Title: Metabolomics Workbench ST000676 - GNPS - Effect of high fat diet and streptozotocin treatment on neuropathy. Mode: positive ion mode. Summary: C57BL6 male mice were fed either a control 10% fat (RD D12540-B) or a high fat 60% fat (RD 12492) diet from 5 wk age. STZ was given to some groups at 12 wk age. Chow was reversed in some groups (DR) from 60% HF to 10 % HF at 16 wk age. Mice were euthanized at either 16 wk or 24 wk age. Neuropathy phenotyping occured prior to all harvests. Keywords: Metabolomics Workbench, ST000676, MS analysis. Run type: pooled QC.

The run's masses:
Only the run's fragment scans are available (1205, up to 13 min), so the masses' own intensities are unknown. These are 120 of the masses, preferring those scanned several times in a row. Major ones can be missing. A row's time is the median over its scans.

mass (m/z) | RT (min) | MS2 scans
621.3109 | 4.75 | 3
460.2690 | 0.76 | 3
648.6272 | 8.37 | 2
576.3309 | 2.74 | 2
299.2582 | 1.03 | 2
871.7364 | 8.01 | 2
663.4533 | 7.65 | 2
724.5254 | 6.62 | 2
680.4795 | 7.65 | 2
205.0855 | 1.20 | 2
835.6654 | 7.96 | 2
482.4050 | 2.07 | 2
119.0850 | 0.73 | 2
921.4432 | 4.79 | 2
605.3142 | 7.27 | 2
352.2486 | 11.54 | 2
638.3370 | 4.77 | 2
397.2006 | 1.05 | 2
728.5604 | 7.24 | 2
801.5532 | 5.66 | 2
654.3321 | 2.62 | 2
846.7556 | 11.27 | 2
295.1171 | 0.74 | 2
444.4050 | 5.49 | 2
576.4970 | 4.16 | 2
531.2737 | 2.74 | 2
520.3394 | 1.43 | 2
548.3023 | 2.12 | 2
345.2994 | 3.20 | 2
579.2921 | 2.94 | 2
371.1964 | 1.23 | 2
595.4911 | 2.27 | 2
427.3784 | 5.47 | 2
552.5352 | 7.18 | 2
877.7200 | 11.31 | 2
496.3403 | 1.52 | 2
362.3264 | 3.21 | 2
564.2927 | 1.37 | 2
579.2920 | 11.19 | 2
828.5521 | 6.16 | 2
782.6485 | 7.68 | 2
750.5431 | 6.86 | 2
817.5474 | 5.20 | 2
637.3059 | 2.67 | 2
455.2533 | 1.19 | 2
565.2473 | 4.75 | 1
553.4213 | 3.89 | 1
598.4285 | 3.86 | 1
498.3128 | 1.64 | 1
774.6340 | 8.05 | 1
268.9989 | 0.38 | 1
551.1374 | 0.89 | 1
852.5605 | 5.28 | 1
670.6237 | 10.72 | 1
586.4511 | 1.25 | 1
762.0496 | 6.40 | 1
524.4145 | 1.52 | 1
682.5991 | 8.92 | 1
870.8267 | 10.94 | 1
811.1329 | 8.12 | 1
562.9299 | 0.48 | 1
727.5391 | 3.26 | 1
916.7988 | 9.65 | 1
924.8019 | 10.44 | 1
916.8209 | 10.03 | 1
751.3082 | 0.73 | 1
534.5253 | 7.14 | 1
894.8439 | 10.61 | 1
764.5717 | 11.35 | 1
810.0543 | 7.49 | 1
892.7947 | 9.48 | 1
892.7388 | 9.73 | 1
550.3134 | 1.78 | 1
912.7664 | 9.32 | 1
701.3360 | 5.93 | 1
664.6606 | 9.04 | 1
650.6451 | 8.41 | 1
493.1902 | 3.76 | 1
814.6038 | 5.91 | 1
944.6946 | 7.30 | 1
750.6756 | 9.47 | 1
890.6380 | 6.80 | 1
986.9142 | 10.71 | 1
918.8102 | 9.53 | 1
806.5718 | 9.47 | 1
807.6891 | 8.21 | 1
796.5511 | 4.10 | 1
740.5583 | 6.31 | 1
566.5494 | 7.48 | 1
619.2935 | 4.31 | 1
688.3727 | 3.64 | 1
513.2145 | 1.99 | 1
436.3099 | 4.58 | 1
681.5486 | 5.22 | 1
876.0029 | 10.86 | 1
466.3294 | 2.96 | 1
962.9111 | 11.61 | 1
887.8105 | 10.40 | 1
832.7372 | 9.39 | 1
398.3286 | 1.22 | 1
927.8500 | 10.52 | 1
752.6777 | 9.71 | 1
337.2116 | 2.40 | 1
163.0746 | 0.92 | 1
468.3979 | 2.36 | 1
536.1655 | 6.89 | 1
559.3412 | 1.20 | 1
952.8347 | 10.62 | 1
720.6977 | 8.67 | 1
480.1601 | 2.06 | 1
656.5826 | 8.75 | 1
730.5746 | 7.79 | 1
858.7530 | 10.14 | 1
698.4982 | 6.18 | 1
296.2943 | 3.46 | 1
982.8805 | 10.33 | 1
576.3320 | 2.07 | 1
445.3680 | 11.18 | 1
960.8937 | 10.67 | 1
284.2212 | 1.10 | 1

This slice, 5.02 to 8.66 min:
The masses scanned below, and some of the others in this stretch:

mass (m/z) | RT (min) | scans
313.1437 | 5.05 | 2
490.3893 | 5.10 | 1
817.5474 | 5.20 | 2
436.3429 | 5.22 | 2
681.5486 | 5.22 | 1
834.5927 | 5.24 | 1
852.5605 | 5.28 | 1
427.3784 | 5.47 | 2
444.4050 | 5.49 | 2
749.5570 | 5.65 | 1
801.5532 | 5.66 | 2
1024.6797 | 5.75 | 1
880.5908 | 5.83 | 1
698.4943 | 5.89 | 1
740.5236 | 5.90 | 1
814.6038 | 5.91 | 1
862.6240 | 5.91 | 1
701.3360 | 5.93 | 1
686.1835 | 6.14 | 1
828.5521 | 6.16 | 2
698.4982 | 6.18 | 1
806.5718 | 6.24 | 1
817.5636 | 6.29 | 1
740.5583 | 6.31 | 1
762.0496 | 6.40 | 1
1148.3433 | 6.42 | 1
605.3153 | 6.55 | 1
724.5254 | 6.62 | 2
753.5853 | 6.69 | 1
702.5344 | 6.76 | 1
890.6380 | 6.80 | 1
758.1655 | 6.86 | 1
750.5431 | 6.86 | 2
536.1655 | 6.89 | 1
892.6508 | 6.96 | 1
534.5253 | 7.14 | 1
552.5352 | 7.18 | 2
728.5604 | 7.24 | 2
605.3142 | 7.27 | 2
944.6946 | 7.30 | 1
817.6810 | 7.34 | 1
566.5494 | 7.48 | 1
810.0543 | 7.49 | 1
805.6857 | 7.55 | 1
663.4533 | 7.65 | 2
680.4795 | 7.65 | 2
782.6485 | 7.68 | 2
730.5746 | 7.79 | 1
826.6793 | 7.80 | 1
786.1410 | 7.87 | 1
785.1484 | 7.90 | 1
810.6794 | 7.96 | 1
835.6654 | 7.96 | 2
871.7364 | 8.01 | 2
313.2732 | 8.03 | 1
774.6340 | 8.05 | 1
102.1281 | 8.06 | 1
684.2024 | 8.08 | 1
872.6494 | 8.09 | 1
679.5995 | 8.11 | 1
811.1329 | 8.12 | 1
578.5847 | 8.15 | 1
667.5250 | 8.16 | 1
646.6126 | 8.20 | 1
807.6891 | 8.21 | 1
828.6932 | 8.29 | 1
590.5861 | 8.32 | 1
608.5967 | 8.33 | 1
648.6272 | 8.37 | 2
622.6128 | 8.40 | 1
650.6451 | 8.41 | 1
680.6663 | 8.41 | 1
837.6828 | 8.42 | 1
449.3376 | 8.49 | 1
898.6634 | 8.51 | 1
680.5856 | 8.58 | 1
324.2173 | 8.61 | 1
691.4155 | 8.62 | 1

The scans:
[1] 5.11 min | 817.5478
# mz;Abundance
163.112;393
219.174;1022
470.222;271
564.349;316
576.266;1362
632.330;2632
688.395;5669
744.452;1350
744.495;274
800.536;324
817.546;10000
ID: Best ion formula, uncertain: C48H73N4O7+. A better scan would help confirm this.
Fragment ions: 163.112 C11H15O+ | 219.174 C15H23O+ | 632.330 C36H46N3O7+ | 688.395 C40H54N3O7+ | 744.495 C45H66N3O6+ (loss of C3H7NO) | 817.546 C48H73N4O7+ precursor

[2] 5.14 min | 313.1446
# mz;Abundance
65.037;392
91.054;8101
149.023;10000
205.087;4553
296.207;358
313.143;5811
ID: Likely Benzyl butyl phthalate, CCCCOC(=O)c1ccccc1C(=O)OCc1ccccc1 or a close isomer (C19H20O4, [M+H]+). Class: Benzene and substituted derivatives.
Fragment ions: 91.054 C7H7+ | 149.023 C8H5O3+ | 205.087 C12H13O3+ | 313.143 C19H21O4+ precursor

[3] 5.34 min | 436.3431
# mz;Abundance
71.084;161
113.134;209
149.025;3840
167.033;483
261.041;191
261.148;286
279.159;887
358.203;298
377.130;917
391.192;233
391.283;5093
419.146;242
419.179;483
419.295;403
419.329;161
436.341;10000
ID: Tentatively Diisononyl phthalate, CC(C)CCCCCCOC(=O)c1ccccc1C(=O)OCCCCCCC(C)C or a related isomer (C26H42O4, [M+NH4]+). Class: Benzene and substituted derivatives. A better scan would help confirm this.
Candidates for C26H42O4 [M+NH4]+, with the chance of each: 0.23 Diisononyl phthalate, CC(C)CCCCCCOC(=O)c1ccccc1C(=O)OCCCCCCC(C)C | 0.05 Dinonyl phthalate, CCCCCCCCCOC(=O)c1ccccc1C(=O)OCCCCCCCCC | 0.05 Octyl decyl phthalate, CCCCCCCCCCOC(=O)c1ccccc1C(=O)OCCCCCCCC | 0.03 bis(2-ethylheptyl) benzene-1,2-dicarboxylate, CCCCCC(CC)COC(=O)c1ccccc1C(=O)OCC(CC)CCCCC | 0.03 2-octadecoxycarbonylbenzoic acid, CCCCCCCCCCCCCCCCCCOC(=O)c1ccccc1C(=O)O | 0.61 other
Fragment ions: 167.033 C8H7O4+ | 279.159 C16H23O4+ | 391.283 C24H39O4+ (loss of C2H7N) | 436.341 C26H46NO4+ precursor

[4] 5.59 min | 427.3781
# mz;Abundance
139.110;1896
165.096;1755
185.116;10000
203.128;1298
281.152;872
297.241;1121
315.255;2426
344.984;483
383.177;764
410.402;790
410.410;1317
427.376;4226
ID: Likely formula C26H50O4 ([M+H]+, ion C26H51O4+). Class: Fatty Acyls. A better scan would help confirm this.
Fragment ions: 185.116 C10H17O3+ | 203.128 C10H19O4+ | 297.241 C18H33O3+ | 427.376 C26H51O4+ precursor

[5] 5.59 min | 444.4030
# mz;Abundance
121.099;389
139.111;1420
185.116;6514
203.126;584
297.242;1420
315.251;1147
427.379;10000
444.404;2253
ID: Comes out with scan 4, and the two masses fit one molecule, C26H50O4, as [M+H]+ there and [M+NH4]+ here. That would make the ion C26H54NO4+.
Fragment ions: 139.111 C9H15O+ | 315.251 C18H35O4+ | 427.379 C26H51O4+ (loss of NH3) | 444.404 C26H54NO4+ precursor

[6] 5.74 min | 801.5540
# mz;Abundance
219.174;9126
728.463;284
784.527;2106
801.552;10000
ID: Tentatively Irganox 3114, CC(C)(C)c1cc(Cn2c(=O)n(Cc3cc(C(C)(C)C)c(O)c(C(C)(C)C)c3)c(=O)n(Cc3cc(C(C)(C)C)c(O)c(C(C)(C)C)c3)c2=O)cc(C(C)(C)C)c1O (C48H69N3O6, [M+NH4]+). Class: Benzene and substituted derivatives.
Candidates for C48H69N3O6 [M+NH4]+, with the chance of each: 0.65 Irganox 3114, CC(C)(C)c1cc(Cn2c(=O)n(Cc3cc(C(C)(C)C)c(O)c(C(C)(C)C)c3)c(=O)n(Cc3cc(C(C)(C)C)c(O)c(C(C)(C)C)c3)c2=O)cc(C(C)(C)C)c1O | 0.35 other
Fragment ions: 219.174 C15H23O+ | 784.527 C48H70N3O6+ (loss of NH3) | 801.552 C48H73N4O6+ precursor

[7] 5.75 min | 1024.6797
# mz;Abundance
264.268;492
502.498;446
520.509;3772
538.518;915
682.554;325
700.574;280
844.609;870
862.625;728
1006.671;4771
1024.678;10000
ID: Likely formula C52H97NO18 ([M+H]+, ion C52H98NO18+). Class: Sphingolipids.
Candidates for C52H97NO18 [M+H]+, with the chance of each: 0.27 CCCCCCCCCCCCCC=CC(O)C(COC1OC(CO)C(OC2OC(CO)C(OC3OC(CO)C(O)C(O)C3O)C(O)C2O)C(O)C1O)NC(=O)CCCCCCCCCCCCCCC | 0.07 iGb3Cer d18:1/16:0, CCCCCCCCCCCCCC=CC(O)C(COC1OC(CO)C(OC2OC(CO)C(O)C(OC3OC(CO)C(O)C(O)C3O)C2O)C(O)C1O)NC(=O)CCCCCCCCCCCCCCC | 0.04 CCCCCCCCCCCCCC=CC(O)C(COC1OC(COC2OC(COC3OC(CO)C(O)C(O)C3O)C(O)C(O)C2O)C(O)C(O)C1O)NC(=O)CCCCCCCCCCCCCCC | 0.62 other
Fragment ions: 264.268 C18H34N+ | 502.498 C34H64NO+ | 700.574 C40H78NO8+ | 862.625 C46H88NO13+ | 1006.671 C52H96NO17+ (loss of H2O) | 1024.678 C52H98NO18+ precursor

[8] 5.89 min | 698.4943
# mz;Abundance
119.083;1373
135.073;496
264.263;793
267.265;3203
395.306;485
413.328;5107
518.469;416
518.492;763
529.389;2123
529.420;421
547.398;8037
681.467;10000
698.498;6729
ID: Best ion formula, uncertain: C42H68NO7+.
Fragment ions: 518.469 C37H60N+ | 518.492 C34H64NO2+ | 529.389 C33H53O5+ | 547.398 C33H55O6+ | 681.467 C42H65O7+ (loss of NH3) | 698.498 C42H68NO7+ precursor

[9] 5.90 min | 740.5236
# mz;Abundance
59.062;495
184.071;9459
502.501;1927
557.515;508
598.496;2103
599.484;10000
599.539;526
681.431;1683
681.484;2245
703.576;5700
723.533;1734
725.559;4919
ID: Likely formula C41H74NO8P ([M+H]+, ion C41H75NO8P+).

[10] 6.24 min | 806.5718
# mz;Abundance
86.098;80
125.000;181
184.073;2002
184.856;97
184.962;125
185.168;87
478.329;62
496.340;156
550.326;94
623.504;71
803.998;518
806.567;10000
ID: phosphatidylcholine; PC 38:6; C46H80NO8P; [M+H]+. Only the total of carbons and double bonds is known.
Fragment ions: 125.000 C2H6O4P+ | 184.073 C5H15NO4P+ | 550.326 C30H49NO6P+ | 806.567 C46H81NO8P+ precursor

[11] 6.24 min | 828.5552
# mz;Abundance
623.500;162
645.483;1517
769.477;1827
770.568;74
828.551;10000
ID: Appears at about the same time as scan 10, and the two masses fit one molecule, C46H80NO8P, as [M+H]+ there and [M+Na]+ here. Probably PC 38:6, C46H80NO8P, as [M+Na]+. Another ion of the same compound would help confirm this.
Fragment ions: 769.477 C43H71NaO8P+ (loss of C3H9N) | 828.551 C46H80NNaO8P+ precursor

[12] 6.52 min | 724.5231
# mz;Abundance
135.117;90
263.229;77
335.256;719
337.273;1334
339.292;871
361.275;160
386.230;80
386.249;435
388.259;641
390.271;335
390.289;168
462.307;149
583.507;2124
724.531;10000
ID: Tentatively the lipid PE O-36:5 (C41H74NO7P, [M+H]+).
Fragment ions: 135.117 C10H15+ | 335.256 C21H35O3+ | 337.273 C21H37O3+ | 339.292 C24H37N+• | 386.249 C27H32NO+ | 388.259 C20H39NO4P+ | 583.507 C39H67O3+ | 724.531 C41H75NO7P+ precursor

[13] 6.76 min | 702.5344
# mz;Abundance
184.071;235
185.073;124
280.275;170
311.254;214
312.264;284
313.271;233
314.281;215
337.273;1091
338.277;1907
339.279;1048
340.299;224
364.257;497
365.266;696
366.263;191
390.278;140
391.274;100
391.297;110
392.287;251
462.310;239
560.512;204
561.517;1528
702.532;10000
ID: Best ion formula, uncertain: C39H75NO7P+. The selected precursor is its M+2 isotope peak.

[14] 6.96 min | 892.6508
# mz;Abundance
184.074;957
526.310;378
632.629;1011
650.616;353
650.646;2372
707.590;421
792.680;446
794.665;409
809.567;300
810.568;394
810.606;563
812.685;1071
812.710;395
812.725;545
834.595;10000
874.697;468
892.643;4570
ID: Ion formula C48H94NO11S+; adduct and structure open. A better scan would help confirm this.

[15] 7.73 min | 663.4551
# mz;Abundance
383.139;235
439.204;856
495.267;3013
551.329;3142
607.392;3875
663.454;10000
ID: Neutral formula C42H63O4P ([M+H]+); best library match Tris(2,4-di-tert-butylphenyl)phosphate, SMILES c1c(C(C)(C)C)ccc(OP(=O)(Oc2ccc(C(C)(C)C)cc2C(C)(C)C)Oc2ccc(C(C)(C)C)cc2C(C)(C)C)c1C(C)(C)C. Belongs to Organic acids and derivatives / Organic phosphoric acids and derivatives.
Fragment ions: 383.139 C22H24O4P+ | 439.204 C26H32O4P+ | 495.267 C30H40O4P+ | 551.329 C34H48O4P+ | 607.392 C38H56O4P+ (loss of C4H8) | 663.454 C42H64O4P+ precursor

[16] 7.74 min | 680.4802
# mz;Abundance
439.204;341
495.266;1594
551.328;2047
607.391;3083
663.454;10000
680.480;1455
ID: Elutes with scan 15, and together they fit one molecule, C42H63O4P, as [M+H]+ there and [M+NH4]+ here. Likely Tris(2,4-di-tert-butylphenyl)phosphate, CC(C)(C)c1ccc(OP(=O)(Oc2ccc(C(C)(C)C)cc2C(C)(C)C)Oc2ccc(C(C)(C)C)cc2C(C)(C)C)c(C(C)(C)C)c1 or a close isomer (C42H63O4P, [M+NH4]+). Class: Organic phosphoric acids and derivatives.
Candidates for C42H63O4P [M+NH4]+, with the chance of each: 0.39 Tris(2,4-di-tert-butylphenyl)phosphate, CC(C)(C)c1ccc(OP(=O)(Oc2ccc(C(C)(C)C)cc2C(C)(C)C)Oc2ccc(C(C)(C)C)cc2C(C)(C)C)c(C(C)(C)C)c1 | 0.61 other
Fragment ions: 495.266 C30H40O4P+ | 551.328 C34H48O4P+ | 607.391 C38H56O4P+ (loss of C4H11N) | 663.454 C42H64O4P+ (loss of NH3) | 680.480 C42H67NO4P+ precursor

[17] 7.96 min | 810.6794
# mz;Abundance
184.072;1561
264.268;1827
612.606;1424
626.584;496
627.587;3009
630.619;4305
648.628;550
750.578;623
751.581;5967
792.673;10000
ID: Tentatively the lipid HexCer 42:2;O2 (C48H91NO8, [M+H]+).
Fragment ions: 264.268 C18H34N+ | 612.606 C42H78NO+ | 627.587 C39H79O5+ | 630.619 C42H80NO2+ | 648.628 C42H82NO3+ | 792.673 C48H90NO7+ (loss of H2O)

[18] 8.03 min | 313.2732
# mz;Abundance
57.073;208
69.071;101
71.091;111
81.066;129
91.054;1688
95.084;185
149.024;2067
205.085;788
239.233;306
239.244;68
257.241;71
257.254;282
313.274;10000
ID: Ion formula C19H37O3+; adduct and structure open. Possibly formed in the source.

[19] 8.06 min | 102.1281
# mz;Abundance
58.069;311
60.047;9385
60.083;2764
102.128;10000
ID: Best ion formula, uncertain: C6H16N+.

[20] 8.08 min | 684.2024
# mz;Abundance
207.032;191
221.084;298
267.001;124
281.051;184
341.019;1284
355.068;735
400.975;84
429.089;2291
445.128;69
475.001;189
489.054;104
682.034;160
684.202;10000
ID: Reads as siloxane background ion.

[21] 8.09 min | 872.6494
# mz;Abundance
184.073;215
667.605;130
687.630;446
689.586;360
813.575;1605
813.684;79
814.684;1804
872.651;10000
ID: Ion formula C50H92NNaO7P+; adduct and structure open. Class: Glycerophospholipids.
Fragment ions: 813.575 C47H83NaO7P+ (loss of C3H9N) | 872.651 C50H92NNaO7P+ precursor

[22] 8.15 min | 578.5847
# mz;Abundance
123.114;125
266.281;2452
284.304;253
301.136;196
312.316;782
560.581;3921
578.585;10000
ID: Ion formula C38H76NO2+; adduct and structure open. A better scan would help confirm this.

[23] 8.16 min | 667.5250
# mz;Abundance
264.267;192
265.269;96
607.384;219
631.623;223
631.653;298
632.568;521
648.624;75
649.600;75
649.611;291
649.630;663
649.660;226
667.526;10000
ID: Reads as inorganic or metal-containing ion.

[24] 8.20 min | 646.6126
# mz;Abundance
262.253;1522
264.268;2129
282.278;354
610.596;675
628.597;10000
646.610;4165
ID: Best ion formula, uncertain: C42H80NO3+. Another ion of the same compound would help confirm this.

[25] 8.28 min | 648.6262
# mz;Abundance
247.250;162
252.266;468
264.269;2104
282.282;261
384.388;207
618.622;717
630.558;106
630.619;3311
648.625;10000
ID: Formula candidates: C42H82NO3+ 0.87. If right, neutral C42H81NO3, [M+H]+. If C42H82NO3+: assigned ions: 630.619 C42H80NO2+, 264.269 C18H34N+. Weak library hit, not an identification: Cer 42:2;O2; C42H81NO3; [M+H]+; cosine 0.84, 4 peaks.

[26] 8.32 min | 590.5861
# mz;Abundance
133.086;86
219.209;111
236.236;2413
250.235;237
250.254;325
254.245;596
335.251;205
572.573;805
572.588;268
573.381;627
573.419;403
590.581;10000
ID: Precursor loses H2O to 572.573. Formula candidates: C39H76NO2+ 0.92. If C39H76NO2+: fragments: 572.573 C39H74NO+, 236.236 C16H30N+, 219.209 C16H27+. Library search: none.

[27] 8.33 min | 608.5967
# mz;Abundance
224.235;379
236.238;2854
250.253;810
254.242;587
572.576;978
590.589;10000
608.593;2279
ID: Tentatively the lipid Cer 39:1;O2 (C39H77NO3, [M+H]+).
Fragment ions: 236.238 C16H30N+ | 250.253 C17H32N+ | 572.576 C39H74NO+ (loss of 2 H2O) | 590.589 C39H76NO2+ (loss of H2O) | 608.593 C39H78NO3+ precursor

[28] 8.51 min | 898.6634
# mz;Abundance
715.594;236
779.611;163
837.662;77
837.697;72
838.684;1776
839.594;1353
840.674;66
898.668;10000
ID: Best ion formula, uncertain: C52H94NNaO7P+.

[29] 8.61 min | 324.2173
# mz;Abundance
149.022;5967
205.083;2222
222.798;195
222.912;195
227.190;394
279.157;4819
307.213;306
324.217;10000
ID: Best ion formula, uncertain: C18H30NO4+. A better scan would help confirm this.
Fragment ions: 149.022 C8H5O3+ | 279.157 C16H23O4+ (loss of C2H7N) | 324.217 C18H30NO4+ precursor

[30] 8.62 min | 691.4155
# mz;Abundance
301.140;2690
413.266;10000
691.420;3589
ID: Best ion formula, uncertain: C40H60NaO8+. A better scan would help confirm this.
Fragment ions: 301.140 C16H22NaO4+ | 691.420 C40H60NaO8+ precursor

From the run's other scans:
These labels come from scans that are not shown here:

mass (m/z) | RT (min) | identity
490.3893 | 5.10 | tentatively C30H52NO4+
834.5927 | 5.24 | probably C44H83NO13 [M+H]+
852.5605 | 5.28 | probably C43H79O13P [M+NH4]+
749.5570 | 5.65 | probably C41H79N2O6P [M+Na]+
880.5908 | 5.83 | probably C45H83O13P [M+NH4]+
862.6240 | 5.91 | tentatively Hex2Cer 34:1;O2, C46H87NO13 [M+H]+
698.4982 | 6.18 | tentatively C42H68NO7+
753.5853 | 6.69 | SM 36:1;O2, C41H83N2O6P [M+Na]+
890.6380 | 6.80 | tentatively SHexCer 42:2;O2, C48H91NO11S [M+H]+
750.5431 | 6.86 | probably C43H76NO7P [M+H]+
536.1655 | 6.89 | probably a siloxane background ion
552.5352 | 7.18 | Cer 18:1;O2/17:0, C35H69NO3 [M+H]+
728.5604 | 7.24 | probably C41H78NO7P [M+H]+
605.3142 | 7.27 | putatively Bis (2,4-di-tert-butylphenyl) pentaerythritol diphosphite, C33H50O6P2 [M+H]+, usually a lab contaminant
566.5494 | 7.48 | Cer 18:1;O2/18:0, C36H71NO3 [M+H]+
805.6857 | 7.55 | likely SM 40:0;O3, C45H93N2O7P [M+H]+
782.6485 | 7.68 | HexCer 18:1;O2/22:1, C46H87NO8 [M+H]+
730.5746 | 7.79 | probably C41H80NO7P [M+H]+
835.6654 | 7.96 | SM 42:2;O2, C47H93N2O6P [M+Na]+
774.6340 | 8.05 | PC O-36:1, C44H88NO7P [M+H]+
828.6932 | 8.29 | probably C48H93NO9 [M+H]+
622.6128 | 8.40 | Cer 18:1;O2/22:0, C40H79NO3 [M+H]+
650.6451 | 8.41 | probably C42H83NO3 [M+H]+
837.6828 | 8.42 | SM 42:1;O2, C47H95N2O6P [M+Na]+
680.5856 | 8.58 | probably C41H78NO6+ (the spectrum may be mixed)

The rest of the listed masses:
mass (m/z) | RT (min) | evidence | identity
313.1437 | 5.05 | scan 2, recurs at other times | likely Benzyl butyl phthalate or an isomer, C19H20O4 [M+H]+, usually a lab contaminant (perhaps background, or a peak's tail)
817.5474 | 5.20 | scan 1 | tentatively C48H73N4O7+
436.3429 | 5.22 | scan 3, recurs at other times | tentatively Diisononyl phthalate or an isomer, C26H42O4 [M+NH4]+, usually a lab contaminant (perhaps background, or a peak's tail)
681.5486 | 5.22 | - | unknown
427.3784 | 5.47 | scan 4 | probably C26H50O4 [M+H]+
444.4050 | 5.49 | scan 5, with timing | probably [M+NH4]+ of the molecule that gives 427.3784 (C26H50O4)
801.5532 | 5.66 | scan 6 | tentatively Irganox 3114, C48H69N3O6 [M+NH4]+, usually a lab contaminant
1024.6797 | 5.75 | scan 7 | probably C52H97NO18 [M+H]+
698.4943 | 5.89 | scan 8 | tentatively C42H68NO7+
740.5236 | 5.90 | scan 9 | probably C41H74NO8P [M+H]+
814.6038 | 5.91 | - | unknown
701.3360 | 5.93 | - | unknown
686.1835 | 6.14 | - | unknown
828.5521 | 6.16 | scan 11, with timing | probably [M+Na]+ of the molecule that gives 806.5718 (PC 38:6)
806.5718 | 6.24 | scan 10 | PC 38:6, C46H80NO8P [M+H]+
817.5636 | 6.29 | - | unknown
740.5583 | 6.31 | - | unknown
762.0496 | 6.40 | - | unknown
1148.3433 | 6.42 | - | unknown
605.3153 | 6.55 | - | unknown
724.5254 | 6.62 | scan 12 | tentatively PE O-36:5, C41H74NO7P [M+H]+
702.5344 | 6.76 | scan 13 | perhaps an isotope peak of C39H75NO7P+
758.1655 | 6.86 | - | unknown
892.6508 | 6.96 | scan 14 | probably C48H94NO11S+
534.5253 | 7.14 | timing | probably [M+H-H2O]+ of the molecule that gives 552.5352 (Cer 18:1;O2/17:0)
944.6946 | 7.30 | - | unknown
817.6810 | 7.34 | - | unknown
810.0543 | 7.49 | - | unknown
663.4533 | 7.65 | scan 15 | putatively Tris(2,4-di-tert-butylphenyl)phosphate, C42H63O4P [M+H]+, usually a lab contaminant
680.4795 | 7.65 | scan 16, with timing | probably [M+NH4]+ of the molecule that gives 663.4533 (putatively Tris(2,4-di-tert-butylphenyl)phosphate), usually a lab contaminant
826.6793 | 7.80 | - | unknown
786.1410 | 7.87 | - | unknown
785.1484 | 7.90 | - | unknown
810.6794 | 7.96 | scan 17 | tentatively HexCer 42:2;O2, C48H91NO8 [M+H]+
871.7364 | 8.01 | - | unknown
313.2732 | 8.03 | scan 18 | probably C19H37O3+
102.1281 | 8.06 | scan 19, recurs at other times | tentatively C6H16N+ (perhaps background, or a peak's tail)
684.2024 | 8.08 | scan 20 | probably a siloxane background ion
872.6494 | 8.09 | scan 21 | C50H92NNaO7P+
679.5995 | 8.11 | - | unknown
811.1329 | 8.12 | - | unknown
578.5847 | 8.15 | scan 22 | probably C38H76NO2+
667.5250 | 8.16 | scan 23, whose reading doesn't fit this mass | unknown
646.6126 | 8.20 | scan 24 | tentatively C42H80NO3+
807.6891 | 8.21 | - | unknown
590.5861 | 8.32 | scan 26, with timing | probably [M+H-H2O]+ of the molecule that gives 608.5967 (tentatively Cer 39:1;O2)
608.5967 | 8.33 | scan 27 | tentatively Cer 39:1;O2, C39H77NO3 [M+H]+
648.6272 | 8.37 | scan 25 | unknown
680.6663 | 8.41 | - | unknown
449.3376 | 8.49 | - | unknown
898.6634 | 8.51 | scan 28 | tentatively C52H94NNaO7P+
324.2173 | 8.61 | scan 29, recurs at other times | tentatively C18H30NO4+ (perhaps background, or a peak's tail)
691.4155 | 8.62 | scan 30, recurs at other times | tentatively C40H60NaO8+ (perhaps background, or a peak's tail)

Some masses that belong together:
- At 5.47 min, 2 masses probably come from one molecule, C26H50O4: 427.3784 [M+H]+ and 444.4050 [M+NH4]+.
- At 6.24 min, 2 masses probably come from one molecule, PC 38:6 (C46H80NO8P): 806.5718 [M+H]+ and 828.5521 [M+Na]+.
- At 7.18 min, 2 masses probably come from one molecule, Cer 18:1;O2/17:0 (C35H69NO3): 552.5352 [M+H]+ and 534.5253 [M+H-H2O]+.
- At 7.65 min, 2 masses probably come from one molecule, putatively Tris(2,4-di-tert-butylphenyl)phosphate (C42H63O4P), usually a lab contaminant: 663.4533 [M+H]+ and 680.4795 [M+NH4]+.
- At 8.33 min, 2 masses probably come from one molecule, tentatively Cer 39:1;O2 (C39H77NO3): 608.5967 [M+H]+ and 590.5861 [M+H-H2O]+.